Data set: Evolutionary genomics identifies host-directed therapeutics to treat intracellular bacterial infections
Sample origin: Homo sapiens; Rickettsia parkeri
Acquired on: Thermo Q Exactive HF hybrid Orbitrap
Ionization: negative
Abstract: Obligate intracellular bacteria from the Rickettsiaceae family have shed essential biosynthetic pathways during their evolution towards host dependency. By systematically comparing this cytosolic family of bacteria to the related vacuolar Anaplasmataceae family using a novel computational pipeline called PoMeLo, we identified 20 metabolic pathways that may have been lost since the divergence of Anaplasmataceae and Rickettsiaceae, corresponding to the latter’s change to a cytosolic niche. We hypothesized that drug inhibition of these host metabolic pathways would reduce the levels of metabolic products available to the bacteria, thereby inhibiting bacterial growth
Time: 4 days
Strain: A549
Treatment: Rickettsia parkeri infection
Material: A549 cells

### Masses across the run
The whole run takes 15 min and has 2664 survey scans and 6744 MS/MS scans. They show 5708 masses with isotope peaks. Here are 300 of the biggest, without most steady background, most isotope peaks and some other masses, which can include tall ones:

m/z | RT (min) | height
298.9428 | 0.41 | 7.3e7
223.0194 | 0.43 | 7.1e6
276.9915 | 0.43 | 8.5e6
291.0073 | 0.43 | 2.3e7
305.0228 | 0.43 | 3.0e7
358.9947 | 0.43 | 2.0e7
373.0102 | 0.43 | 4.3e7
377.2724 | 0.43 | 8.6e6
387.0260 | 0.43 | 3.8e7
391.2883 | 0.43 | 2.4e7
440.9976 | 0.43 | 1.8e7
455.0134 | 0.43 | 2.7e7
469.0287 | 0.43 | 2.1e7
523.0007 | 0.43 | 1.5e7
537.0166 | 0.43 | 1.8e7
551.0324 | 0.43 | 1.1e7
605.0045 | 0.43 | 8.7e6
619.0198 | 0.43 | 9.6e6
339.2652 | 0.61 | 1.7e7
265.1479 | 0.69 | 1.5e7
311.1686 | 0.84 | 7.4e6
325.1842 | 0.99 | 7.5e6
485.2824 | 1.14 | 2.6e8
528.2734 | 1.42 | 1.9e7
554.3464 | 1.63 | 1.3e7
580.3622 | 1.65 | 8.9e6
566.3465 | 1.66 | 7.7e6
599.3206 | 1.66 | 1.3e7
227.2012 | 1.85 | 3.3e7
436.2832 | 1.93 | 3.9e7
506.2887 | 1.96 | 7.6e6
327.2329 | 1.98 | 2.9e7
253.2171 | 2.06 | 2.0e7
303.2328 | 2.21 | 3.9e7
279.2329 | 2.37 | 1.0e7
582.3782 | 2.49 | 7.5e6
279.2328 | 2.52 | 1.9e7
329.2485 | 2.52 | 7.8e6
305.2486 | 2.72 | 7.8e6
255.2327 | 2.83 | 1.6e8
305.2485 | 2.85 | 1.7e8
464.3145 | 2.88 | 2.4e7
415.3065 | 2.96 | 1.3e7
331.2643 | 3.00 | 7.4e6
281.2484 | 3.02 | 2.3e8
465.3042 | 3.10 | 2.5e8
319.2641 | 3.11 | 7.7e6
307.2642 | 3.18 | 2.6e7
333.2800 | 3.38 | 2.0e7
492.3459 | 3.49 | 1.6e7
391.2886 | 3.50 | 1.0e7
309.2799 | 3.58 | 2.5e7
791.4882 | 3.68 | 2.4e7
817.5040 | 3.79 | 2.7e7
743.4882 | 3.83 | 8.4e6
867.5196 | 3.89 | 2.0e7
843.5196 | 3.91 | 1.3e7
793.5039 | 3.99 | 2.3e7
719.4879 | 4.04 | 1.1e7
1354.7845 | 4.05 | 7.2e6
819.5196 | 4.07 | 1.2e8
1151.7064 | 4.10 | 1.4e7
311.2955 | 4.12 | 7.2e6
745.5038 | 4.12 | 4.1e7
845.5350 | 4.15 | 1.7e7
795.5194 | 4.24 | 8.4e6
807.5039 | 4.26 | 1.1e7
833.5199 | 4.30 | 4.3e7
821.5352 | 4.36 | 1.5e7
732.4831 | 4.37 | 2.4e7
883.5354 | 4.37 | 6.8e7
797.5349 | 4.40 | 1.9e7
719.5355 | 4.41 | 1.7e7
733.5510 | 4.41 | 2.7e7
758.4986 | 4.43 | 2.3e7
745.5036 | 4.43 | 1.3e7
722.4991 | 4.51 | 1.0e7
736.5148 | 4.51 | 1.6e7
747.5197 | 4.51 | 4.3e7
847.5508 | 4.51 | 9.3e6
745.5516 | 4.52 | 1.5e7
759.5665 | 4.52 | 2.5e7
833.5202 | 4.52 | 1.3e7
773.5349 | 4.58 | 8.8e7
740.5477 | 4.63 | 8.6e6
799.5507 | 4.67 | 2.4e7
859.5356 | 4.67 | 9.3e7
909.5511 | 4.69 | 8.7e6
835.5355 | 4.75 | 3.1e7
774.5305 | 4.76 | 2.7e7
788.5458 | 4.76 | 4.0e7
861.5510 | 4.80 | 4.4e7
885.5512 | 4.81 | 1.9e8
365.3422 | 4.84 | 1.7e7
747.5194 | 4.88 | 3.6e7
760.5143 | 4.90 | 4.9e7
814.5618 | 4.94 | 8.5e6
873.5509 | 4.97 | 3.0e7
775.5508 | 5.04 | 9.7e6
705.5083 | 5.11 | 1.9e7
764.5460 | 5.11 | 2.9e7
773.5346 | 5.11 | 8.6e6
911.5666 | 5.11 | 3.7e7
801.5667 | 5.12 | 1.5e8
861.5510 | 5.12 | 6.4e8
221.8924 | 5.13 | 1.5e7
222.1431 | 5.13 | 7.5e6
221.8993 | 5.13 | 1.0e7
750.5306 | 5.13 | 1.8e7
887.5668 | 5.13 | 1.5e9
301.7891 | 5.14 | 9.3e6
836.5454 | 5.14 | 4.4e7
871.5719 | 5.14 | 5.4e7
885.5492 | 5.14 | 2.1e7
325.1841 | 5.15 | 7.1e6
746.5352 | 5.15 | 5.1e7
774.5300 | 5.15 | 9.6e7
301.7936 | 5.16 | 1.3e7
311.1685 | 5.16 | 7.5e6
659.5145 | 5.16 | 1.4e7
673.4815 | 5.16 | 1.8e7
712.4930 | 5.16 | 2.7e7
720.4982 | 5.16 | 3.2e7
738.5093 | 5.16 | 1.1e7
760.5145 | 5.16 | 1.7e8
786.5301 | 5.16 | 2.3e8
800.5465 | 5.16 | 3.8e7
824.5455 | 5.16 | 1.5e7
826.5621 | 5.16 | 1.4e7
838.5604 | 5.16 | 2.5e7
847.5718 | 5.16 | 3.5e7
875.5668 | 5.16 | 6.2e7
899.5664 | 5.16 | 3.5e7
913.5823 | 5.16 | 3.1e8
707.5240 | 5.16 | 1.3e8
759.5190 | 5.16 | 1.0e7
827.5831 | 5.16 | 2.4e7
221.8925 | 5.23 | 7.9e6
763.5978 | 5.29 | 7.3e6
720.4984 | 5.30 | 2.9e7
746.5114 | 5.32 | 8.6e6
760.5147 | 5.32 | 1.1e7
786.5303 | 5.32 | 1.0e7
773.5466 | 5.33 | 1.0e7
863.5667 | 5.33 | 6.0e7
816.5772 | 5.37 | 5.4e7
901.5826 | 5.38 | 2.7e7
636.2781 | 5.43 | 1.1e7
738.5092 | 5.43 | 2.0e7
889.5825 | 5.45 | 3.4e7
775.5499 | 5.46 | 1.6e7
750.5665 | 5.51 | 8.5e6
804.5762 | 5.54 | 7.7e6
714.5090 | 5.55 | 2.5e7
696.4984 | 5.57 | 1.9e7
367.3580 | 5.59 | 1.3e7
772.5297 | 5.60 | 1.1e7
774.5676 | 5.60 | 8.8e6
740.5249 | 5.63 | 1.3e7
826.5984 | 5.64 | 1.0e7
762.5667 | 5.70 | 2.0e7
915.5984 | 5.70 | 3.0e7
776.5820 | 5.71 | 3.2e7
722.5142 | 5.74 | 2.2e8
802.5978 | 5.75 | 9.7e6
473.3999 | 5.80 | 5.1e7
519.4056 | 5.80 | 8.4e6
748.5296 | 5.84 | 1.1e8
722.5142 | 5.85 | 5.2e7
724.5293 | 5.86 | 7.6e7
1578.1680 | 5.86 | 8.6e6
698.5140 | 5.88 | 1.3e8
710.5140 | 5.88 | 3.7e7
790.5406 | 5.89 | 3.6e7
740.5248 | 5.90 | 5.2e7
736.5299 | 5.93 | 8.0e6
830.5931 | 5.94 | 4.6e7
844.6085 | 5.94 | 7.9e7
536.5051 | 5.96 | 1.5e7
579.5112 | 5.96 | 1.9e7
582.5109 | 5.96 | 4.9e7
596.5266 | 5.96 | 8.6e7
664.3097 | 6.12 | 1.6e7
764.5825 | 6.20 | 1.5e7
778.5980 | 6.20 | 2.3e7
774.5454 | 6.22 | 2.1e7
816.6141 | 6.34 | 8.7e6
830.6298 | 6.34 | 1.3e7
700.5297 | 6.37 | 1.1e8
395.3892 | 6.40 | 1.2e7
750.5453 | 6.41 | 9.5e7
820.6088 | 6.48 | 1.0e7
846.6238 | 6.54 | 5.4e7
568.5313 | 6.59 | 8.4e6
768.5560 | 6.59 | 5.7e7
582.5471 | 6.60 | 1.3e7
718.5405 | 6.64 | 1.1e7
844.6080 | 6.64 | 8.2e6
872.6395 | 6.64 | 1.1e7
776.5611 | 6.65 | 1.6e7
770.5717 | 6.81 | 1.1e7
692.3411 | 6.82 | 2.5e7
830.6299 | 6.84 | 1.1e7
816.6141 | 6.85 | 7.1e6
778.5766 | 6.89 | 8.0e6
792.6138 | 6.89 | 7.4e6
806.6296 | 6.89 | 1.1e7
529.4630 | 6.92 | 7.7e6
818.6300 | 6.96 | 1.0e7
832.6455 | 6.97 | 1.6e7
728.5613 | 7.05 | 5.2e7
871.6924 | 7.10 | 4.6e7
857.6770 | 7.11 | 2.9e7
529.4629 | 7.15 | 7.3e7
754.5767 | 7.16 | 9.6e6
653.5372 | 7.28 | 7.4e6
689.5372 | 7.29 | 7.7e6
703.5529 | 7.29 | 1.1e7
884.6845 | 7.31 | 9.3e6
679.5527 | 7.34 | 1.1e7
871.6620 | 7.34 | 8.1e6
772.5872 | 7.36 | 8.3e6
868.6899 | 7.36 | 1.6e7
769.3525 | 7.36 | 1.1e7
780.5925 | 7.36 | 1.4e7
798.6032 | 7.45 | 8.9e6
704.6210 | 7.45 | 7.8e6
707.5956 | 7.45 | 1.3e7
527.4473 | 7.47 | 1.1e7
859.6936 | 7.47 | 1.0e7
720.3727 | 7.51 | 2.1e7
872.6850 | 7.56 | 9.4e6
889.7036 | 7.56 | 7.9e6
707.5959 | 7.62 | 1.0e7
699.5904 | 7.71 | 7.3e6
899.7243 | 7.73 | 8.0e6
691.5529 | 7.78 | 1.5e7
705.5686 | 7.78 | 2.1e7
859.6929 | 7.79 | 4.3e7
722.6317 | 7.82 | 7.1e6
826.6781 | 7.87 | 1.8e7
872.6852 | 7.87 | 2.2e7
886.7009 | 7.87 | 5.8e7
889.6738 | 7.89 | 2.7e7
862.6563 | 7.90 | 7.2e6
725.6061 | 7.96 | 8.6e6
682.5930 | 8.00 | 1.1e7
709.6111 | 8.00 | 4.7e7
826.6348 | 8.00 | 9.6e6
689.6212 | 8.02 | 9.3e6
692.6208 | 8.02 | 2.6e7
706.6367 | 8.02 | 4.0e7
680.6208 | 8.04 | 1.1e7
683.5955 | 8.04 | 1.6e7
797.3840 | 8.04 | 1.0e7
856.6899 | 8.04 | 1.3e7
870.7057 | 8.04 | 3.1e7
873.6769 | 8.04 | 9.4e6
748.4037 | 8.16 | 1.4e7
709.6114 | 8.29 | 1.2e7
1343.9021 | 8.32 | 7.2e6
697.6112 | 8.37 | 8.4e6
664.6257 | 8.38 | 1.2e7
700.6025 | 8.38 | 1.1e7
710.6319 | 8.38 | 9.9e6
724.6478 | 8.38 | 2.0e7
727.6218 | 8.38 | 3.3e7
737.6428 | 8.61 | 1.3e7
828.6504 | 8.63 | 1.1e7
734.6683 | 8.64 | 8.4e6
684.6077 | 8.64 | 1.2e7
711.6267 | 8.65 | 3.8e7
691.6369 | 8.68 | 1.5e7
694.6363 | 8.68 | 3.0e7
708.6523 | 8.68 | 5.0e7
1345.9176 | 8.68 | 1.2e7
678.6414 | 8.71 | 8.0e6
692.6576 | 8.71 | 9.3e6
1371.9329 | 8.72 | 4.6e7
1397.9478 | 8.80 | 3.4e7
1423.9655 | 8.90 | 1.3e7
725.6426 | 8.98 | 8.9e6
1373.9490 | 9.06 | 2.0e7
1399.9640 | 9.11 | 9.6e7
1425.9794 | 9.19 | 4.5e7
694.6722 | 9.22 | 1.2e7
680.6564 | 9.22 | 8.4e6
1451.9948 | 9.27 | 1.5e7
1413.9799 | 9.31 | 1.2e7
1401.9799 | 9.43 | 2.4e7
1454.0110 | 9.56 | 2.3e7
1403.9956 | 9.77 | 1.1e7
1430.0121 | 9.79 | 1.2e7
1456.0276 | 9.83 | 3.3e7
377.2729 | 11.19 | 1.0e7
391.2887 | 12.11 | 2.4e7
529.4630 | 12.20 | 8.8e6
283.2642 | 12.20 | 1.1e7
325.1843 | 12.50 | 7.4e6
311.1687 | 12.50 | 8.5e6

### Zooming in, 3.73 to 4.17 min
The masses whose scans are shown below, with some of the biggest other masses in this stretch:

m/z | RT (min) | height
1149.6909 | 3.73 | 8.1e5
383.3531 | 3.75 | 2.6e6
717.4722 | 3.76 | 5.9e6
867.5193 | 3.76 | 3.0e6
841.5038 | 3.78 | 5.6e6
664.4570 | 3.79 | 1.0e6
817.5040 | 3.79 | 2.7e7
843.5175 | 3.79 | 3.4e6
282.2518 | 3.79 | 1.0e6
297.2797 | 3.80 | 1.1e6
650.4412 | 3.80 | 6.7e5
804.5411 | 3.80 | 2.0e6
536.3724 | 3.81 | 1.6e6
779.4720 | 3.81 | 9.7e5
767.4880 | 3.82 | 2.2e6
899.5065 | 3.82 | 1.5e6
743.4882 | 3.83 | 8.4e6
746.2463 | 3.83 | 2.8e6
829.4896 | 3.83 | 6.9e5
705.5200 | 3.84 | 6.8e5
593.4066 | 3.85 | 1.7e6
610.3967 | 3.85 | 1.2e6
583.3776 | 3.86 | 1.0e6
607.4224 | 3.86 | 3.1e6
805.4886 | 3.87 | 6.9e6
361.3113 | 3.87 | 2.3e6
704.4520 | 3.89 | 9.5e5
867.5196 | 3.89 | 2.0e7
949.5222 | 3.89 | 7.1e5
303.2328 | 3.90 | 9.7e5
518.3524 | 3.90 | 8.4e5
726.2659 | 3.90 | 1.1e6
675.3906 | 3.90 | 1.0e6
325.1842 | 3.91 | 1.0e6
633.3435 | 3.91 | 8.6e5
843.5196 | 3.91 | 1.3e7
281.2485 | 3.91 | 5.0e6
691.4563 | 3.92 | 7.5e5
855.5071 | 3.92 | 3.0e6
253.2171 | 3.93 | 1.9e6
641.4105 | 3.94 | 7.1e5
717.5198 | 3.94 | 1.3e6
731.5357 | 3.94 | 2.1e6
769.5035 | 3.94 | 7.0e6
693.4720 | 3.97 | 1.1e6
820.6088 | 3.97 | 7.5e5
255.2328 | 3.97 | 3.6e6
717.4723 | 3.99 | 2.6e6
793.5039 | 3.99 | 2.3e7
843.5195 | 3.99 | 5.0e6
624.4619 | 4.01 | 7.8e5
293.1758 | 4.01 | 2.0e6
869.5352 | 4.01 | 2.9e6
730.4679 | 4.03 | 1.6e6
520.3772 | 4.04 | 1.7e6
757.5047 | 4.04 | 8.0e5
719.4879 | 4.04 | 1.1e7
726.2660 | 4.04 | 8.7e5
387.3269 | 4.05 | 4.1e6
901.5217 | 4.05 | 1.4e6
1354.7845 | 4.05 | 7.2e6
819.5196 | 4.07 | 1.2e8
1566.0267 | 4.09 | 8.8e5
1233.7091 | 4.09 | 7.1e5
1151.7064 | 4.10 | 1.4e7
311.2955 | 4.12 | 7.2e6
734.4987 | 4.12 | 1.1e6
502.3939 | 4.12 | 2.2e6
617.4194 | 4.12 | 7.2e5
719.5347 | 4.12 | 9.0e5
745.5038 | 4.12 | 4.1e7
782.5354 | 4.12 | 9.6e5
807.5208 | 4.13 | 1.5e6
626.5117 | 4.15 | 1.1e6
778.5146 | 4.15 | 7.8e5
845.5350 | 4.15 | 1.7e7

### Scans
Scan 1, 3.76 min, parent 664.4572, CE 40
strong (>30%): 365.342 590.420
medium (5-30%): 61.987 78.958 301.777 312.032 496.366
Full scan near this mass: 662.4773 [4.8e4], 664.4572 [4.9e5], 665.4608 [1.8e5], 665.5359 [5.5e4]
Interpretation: Ion formula probably C34H67NO9P-. Estimated probability 0.85. Class: Glycerophospholipids.
Assigned peaks:
590.420: C31H61NO7P- (C3H6O2 lost)
365.342: C24H45O2-

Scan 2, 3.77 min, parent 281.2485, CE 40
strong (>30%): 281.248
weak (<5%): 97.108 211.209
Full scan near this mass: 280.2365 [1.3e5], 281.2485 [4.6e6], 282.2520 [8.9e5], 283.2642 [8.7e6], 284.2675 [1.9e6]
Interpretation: Ion formula probably C18H33O2-. A better scan would help confirm this.

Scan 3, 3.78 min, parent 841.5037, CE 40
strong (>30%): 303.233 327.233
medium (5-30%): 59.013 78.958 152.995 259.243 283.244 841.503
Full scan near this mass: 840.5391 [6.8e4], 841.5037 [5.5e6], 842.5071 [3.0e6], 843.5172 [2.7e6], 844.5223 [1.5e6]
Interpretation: Lipid: PG 20:4_22:6 (C48H75O10P, [M-H]-).
Assigned peaks:
841.503: precursor
327.233: C22H31O2-
303.233: C20H31O2-
259.243: C19H31-
152.995: C3H6O5P-

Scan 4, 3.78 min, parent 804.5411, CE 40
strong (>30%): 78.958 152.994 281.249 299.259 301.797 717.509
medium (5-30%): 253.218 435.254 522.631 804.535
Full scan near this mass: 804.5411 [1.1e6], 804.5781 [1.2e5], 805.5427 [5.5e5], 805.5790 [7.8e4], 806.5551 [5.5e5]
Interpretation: [M-H]- of PS 36:1;O, C42H80NO11P.

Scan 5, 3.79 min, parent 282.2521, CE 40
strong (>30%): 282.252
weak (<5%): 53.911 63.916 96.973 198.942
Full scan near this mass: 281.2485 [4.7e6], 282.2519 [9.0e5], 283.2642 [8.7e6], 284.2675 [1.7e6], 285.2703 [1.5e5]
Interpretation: Ion formula probably C18H33O2-. The selected precursor is its M+1 isotope peak.

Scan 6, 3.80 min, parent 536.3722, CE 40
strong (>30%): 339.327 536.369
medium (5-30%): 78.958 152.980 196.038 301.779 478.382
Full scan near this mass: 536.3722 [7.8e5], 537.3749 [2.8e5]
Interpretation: Fragments are those of a lysophosphatidylethanolamine. Mass fits LPE 22:0, C27H56NO7P, as [M-H]-. The spectrum gives chain length, not branching or attachment site.
Assigned peaks:
536.369: precursor
339.327: C22H43O2- (C5H12NO5P lost)
196.038: C5H11NO5P-
78.958: O3P-

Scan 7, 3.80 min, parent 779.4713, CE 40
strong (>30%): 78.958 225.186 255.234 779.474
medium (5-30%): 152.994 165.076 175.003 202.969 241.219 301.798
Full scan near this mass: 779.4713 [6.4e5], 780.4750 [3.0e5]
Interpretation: Ion formula probably C39H72O13P-. A better scan would help confirm this.

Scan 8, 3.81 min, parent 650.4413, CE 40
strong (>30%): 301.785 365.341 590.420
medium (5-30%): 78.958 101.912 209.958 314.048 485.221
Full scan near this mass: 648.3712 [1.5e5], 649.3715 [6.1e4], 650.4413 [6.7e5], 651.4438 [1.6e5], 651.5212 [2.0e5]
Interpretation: lysophosphatidylcholine; LPC 24:1; C32H64NO7P; [M+HCOO]-. Double-bond position and branching are not determined.
Assigned peaks:
590.420: C31H61NO7P- (C2H4O2 lost)
78.958: O3P-

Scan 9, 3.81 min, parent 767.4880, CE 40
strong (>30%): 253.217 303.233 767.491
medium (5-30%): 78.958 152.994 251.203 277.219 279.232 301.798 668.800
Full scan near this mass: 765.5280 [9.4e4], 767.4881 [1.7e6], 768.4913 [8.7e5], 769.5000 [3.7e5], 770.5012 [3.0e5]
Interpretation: [M-H]- of PG 16:1_20:4, C42H73O10P (rule-based lipid annotation).
Assigned peaks:
767.491: precursor
303.233: C20H31O2-
279.232: C18H31O2-
253.217: C16H29O2-

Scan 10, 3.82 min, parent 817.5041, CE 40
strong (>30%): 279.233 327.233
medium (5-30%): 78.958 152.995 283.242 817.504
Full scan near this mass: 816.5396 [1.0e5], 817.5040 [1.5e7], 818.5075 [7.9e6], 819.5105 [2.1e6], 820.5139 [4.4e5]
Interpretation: Level 3: PG 18:2_22:6 | C46H75O10P | [M-H]-. Chain lengths come from the fragments; sn-positions and double-bond positions are open.
Assigned peaks:
817.504: precursor
327.233: C22H31O2-
283.242: C21H31-
279.233: C18H31O2-
152.995: C3H6O5P-

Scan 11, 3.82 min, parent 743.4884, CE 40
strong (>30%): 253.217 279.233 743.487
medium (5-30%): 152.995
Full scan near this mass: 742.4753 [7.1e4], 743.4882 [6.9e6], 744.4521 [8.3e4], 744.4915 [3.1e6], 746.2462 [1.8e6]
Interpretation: Fragments are those of a phosphatidylglycerol (or its isomer BMP). Mass fits PG 16:1_18:2, C40H73O10P, as [M-H]-.
Assigned peaks:
743.487: precursor
279.233: C18H31O2-
253.217: C16H29O2-
152.995: C3H6O5P-

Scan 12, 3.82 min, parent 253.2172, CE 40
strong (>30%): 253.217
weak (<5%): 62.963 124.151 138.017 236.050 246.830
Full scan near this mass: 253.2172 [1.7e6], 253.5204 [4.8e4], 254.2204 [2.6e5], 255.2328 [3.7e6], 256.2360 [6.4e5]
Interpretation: Ion formula probably C16H29O2-. A better scan would help confirm this.

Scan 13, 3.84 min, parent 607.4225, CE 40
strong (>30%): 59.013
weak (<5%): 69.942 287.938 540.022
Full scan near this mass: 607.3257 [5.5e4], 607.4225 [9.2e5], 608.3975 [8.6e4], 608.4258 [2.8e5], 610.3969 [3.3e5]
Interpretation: Ion formula probably C35H59O8-.

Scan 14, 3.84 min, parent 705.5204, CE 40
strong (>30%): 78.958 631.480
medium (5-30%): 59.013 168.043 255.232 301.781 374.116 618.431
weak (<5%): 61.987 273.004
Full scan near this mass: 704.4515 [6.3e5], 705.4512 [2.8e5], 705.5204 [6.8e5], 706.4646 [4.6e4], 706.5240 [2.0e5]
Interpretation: Ion formula C37H74N2O8P-; adduct and structure open.

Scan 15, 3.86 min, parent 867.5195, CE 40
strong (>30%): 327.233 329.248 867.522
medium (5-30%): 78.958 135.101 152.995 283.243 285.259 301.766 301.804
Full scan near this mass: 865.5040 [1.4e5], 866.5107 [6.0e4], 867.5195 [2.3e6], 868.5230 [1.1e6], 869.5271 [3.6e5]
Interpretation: Lipid: PG 22:5_22:6 (C50H77O10P, [M-H]-).
Assigned peaks:
867.522: precursor
329.248: C22H33O2-
327.233: C22H31O2-
285.259: C21H33-
283.243: C21H31-
152.995: C3H6O5P-

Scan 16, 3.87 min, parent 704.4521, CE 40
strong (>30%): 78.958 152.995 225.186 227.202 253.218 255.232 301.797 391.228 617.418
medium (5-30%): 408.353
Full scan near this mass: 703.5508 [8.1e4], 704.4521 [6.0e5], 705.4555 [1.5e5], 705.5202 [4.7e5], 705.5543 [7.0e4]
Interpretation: Fragments are those of a phosphatidylserine. Mass fits PS 30:1, C36H68NO10P, as [M-H]-. Only the total of carbons and double bonds is known.
Assigned peaks:
617.418: C33H62O8P- (C3H5NO2 lost)
255.232: C16H31O2-
253.218: C16H29O2-
227.202: C14H27O2-
225.186: C14H25O2-
152.995: C3H6O5P-

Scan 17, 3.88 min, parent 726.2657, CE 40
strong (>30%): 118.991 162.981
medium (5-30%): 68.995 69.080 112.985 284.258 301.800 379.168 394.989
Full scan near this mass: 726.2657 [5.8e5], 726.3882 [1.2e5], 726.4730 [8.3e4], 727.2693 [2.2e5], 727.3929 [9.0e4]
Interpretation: No annotation.

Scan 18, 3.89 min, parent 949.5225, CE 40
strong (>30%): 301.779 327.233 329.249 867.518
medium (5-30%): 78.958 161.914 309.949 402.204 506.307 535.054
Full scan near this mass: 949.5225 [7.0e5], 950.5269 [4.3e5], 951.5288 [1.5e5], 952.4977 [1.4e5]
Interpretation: Elutes with scan 15, and the two masses fit one molecule, C50H77O10P, as [M-H]- there and [M-H+CH3COONa]- here. From this scan alone: Ion formula probably C47H83O15P2-. A better scan would help confirm this.

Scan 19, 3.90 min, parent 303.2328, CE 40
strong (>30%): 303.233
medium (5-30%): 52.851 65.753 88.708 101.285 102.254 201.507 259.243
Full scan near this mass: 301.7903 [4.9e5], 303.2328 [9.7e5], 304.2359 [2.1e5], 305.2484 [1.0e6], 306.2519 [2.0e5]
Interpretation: Ion formula C20H31O2-; adduct and structure open. A better scan would help confirm this.

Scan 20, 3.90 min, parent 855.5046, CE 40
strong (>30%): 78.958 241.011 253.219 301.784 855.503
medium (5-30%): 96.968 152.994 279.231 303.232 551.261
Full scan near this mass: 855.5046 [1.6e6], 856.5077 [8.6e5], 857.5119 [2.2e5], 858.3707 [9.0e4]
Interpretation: Ion formula C45H76O13P-; adduct and structure open.

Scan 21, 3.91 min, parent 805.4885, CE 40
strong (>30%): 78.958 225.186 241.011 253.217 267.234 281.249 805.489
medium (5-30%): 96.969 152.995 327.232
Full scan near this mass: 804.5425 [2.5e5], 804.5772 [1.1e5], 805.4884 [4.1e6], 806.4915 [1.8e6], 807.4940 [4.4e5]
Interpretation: Fragments are those of a phosphatidylinositol. Mass fits PI 32:2, C41H75O13P, as [M-H]-. Sum composition; the individual chains are not resolved.
Assigned peaks:
805.489: precursor
327.232: C22H31O2-
281.249: C18H33O2-
267.234: C17H31O2-
253.217: C16H29O2-
241.011: C6H10O8P-
225.186: C14H25O2-
152.995: C3H6O5P-
96.969: H2O4P-

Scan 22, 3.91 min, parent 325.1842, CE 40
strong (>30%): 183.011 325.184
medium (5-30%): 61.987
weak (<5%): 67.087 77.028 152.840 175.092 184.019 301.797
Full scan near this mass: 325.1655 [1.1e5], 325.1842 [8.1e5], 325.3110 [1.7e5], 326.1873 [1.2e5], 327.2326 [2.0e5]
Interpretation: Ion formula C18H29O3S-; adduct and structure open. Estimated probability 0.94. Class: Benzene and substituted derivatives.
Assigned peaks:
325.184: precursor
183.011: C8H7O3S- (C10H22 lost)

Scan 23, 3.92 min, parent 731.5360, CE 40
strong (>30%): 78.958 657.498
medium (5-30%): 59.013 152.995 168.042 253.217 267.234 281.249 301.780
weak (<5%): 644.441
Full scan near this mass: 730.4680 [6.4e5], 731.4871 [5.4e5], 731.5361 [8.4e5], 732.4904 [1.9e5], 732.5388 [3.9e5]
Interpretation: Ion formula C39H76N2O8P-; adduct and structure open.

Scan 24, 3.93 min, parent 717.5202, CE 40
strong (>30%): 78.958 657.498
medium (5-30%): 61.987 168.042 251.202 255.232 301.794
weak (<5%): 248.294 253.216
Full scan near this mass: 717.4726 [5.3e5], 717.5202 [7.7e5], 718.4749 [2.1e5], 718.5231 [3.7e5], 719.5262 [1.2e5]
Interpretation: [M+HCOO]- of SM 32:2;O2, C37H73N2O6P (rule-based lipid annotation).
Assigned peaks:
657.498: C36H70N2O6P- (C2H4O2 lost)
255.232: C16H31O2-
253.216: C16H29O2-
251.202: C16H27O2-
168.042: C4H11NO4P-

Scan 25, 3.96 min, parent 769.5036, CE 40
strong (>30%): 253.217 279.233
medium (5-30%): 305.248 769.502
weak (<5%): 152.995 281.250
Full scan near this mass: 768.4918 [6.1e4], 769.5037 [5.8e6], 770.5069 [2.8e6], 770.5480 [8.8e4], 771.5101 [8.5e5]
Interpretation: Level 3: PG 18:2_18:2 | C42H75O10P | [M-H]-.
Assigned peaks:
769.502: precursor
305.248: C20H33O2-
279.233: C18H31O2-
253.217: C16H29O2-
152.995: C3H6O5P-

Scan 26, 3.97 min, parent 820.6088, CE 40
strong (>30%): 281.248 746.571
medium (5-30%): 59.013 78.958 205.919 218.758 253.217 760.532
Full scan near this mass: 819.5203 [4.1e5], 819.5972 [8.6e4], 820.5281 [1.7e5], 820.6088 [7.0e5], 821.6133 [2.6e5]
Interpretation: A weak lead: PC 34:0, C42H84NO8P, [M+CH3COO]-. Estimated probability 0.65.
Assigned peaks:
746.571: C41H81NO8P- (C3H6O2 lost)
281.248: C18H33O2-
253.217: C16H29O2-
78.958: O3P-

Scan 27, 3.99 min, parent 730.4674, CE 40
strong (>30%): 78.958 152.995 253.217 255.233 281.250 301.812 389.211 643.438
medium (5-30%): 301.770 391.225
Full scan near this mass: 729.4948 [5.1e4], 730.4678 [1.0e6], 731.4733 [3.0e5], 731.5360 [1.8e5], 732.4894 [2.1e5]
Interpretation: Ion formula C38H69NO10P-; adduct and structure open.

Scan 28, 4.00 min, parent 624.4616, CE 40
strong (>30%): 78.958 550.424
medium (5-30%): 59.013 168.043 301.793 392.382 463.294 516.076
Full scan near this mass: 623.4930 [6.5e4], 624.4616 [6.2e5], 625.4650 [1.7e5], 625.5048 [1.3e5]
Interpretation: Ion formula probably C32H67NO8P-. Estimated probability 0.69. Class: Glycerophospholipids.
Assigned peaks:
550.424: C29H61NO6P- (C3H6O2 lost)
168.043: C4H11NO4P-
59.013: C2H3O2-

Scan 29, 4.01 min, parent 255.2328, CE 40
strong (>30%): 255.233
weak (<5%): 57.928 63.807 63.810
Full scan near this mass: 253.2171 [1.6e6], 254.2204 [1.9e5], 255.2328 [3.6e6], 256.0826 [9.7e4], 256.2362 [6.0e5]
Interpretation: Ion formula probably C16H31O2-. A better scan would help confirm this.

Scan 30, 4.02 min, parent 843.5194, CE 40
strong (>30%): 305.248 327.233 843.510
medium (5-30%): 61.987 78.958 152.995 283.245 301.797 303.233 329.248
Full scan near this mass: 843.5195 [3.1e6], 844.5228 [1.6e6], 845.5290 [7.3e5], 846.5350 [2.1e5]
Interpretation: Lipid: PG 42:9 (C48H77O10P, [M-H]-). Only the total of carbons and double bonds is known.
Assigned peaks:
843.510: precursor
329.248: C22H33O2-
327.233: C22H31O2-
305.248: C20H33O2-
303.233: C20H31O2-
152.995: C3H6O5P-
78.958: O3P-

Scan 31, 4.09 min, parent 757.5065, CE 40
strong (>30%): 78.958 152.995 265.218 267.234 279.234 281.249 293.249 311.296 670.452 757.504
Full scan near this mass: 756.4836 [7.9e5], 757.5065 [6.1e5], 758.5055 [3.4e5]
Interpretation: phosphatidylglycerol (or its isomer BMP); PG 17:2_18:1; C41H75O10P; [M-H]-.
Assigned peaks:
757.504: precursor
293.249: C19H33O2-
281.249: C18H33O2-
279.234: C18H31O2-
152.995: C3H6O5P-

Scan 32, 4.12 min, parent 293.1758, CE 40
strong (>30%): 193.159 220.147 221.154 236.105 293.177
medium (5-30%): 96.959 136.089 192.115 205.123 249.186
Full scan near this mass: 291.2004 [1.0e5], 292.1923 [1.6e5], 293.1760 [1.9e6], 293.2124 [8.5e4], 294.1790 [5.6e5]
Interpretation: Level 4: C17H25O4-.
Assigned peaks:
293.177: precursor
249.186: C16H25O2- (CO2 lost)
236.105: C13H16O4-•
221.154: C14H21O2- (C3H4O2 lost)
220.147: C14H20O2-•
205.123: C13H17O2- (C4H8O2 lost)
193.159: C13H21O- (C4H4O3 lost)
192.115: C12H16O2-•
136.089: C9H12O-•

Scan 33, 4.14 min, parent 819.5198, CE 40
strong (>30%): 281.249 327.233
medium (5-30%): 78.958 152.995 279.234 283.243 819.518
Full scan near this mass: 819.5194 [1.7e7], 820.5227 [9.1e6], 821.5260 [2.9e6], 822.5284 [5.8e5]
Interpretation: PG 18:1_22:6, C46H77O10P, [M-H]-; phosphatidylglycerol (or its isomer BMP) by its class-specific fragments.
Assigned peaks:
819.518: precursor
327.233: C22H31O2-
283.243: C21H31-
281.249: C18H33O2-
152.995: C3H6O5P-
78.958: O3P-

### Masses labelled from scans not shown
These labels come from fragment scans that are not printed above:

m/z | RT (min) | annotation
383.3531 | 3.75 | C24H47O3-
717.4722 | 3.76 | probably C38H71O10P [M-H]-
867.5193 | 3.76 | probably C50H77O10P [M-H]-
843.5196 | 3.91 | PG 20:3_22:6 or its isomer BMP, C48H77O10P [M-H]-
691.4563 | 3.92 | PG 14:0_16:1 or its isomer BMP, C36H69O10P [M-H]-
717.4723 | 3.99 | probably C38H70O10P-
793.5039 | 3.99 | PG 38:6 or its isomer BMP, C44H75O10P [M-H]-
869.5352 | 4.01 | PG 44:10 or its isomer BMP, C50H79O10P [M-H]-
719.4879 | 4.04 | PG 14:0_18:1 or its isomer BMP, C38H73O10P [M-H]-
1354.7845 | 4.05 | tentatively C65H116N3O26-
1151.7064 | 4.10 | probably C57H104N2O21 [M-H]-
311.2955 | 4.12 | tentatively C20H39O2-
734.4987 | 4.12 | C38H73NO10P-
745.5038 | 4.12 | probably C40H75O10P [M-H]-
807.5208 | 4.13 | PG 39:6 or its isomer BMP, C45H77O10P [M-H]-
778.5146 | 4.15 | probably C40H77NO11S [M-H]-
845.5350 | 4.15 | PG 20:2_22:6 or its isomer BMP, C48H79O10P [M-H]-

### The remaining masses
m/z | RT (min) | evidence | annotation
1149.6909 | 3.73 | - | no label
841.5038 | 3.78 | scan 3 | PG 20:4_22:6 or its isomer BMP, C48H75O10P [M-H]-
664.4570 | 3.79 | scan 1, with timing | probably [M+CH3COO]- of the molecule that gives 650.4412 (LPC 24:1)
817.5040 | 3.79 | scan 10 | PG 18:2_22:6 or its isomer BMP, C46H75O10P [M-H]-
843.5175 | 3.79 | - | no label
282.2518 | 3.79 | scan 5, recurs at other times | perhaps an isotope peak of C18H33O2- (perhaps background, or a peak's tail)
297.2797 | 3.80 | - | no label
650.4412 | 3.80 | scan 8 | LPC 24:1, C32H64NO7P [M+HCOO]-
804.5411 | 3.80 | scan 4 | likely PS 36:1;O, C42H80NO11P [M-H]-
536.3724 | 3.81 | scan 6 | LPE 22:0, C27H56NO7P [M-H]-
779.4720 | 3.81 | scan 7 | tentatively C39H72O13P-
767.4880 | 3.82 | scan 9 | PG 16:1_20:4 or its isomer BMP, C42H73O10P [M-H]-
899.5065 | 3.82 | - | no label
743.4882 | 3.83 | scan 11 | PG 16:1_18:2 or its isomer BMP, C40H73O10P [M-H]-
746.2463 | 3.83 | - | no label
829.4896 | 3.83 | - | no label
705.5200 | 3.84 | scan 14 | probably C37H74N2O8P-
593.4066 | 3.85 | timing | probably [M+HCOO]- of the molecule that gives 607.4224 (tentatively C33H56O6)
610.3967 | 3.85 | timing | probably [M+NO3]- of the molecule that gives 607.4224 (tentatively C33H56O6)
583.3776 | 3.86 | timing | probably [M+Cl]- of the molecule that gives 607.4224 (tentatively C33H56O6)
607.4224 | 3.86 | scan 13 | tentatively C35H59O8-, which with 593.4066, 583.3776 and 610.3967 fits [M+CH3COO]- of C33H56O6
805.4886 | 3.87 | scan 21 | PI 32:2, C41H75O13P [M-H]-
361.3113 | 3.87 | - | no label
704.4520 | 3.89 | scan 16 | PS 30:1, C36H68NO10P [M-H]-
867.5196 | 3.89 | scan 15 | PG 22:5_22:6 or its isomer BMP, C50H77O10P [M-H]-
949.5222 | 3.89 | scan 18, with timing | tentatively C47H83O15P2-, though it may just be [M-H+CH3COONa]- of the molecule that gives 867.5196 (PG 22:5_22:6 or its isomer BMP)
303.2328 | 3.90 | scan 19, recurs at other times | probably C20H31O2- (perhaps background, or a peak's tail)
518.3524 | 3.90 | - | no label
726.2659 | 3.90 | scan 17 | no label
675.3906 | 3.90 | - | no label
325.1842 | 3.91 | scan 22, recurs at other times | C18H29O3S- (perhaps background, or a peak's tail)
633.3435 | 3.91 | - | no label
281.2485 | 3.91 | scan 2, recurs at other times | tentatively C18H33O2- (perhaps background, or a peak's tail)
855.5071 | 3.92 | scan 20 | probably C45H76O13P-
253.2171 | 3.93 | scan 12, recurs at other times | tentatively C16H29O2- (perhaps background, or a peak's tail)
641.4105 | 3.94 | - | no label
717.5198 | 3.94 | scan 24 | SM 32:2;O2, C37H73N2O6P [M+HCOO]-
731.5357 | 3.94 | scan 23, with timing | probably [M+CH3COO]- of the molecule that gives 717.5198 (SM 32:2;O2)
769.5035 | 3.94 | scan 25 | PG 18:2_18:2 or its isomer BMP, C42H75O10P [M-H]-
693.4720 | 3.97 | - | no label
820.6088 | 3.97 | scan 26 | tentatively PC 34:0, C42H84NO8P [M+CH3COO]-
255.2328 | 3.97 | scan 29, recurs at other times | tentatively C16H31O2- (perhaps background, or a peak's tail)
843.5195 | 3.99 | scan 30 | PG 42:9 or its isomer BMP, C48H77O10P [M-H]-
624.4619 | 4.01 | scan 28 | tentatively C32H67NO8P-
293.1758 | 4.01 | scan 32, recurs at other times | C17H25O4- (perhaps background, or a peak's tail)
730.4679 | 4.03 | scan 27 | probably C38H69NO10P-
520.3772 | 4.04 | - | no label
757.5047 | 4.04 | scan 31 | PG 17:2_18:1 or its isomer BMP, C41H75O10P [M-H]-
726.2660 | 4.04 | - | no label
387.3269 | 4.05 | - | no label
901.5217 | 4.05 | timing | probably [M-H+CH3COONa]- of the molecule that gives 819.5196 (PG 18:1_22:6 or its isomer BMP)
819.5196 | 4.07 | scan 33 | PG 18:1_22:6 or its isomer BMP, C46H77O10P [M-H]-
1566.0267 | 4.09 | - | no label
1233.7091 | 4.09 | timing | probably [M-H+CH3COONa]- of the molecule that gives 1151.7064 (C57H104N2O21)
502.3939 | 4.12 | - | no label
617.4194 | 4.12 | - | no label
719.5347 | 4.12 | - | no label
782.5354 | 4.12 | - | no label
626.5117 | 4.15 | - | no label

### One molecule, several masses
- At 3.80 min, 2 masses probably come from one molecule, LPC 24:1 (C32H64NO7P): 650.4412 [M+HCOO]- and 664.4570 [M+CH3COO]-.
- At 3.86 min, 4 masses probably come from one molecule, C33H56O6: 607.4224 [M+CH3COO]-, 593.4066 [M+HCOO]-, 583.3776 [M+Cl]- and 610.3967 [M+NO3]-.
- At 3.94 min, 2 masses probably come from one molecule, SM 32:2;O2 (C37H73N2O6P): 717.5198 [M+HCOO]- and 731.5357 [M+CH3COO]-.
- At 4.07 min, 2 masses probably come from one molecule, PG 18:1_22:6 or its isomer BMP (C46H77O10P): 819.5196 [M-H]- and 901.5217 [M-H+CH3COONa]-.
- At 4.10 min, 2 masses probably come from one molecule, C57H104N2O21: 1151.7064 [M-H]- and 1233.7091 [M-H+CH3COONa]-.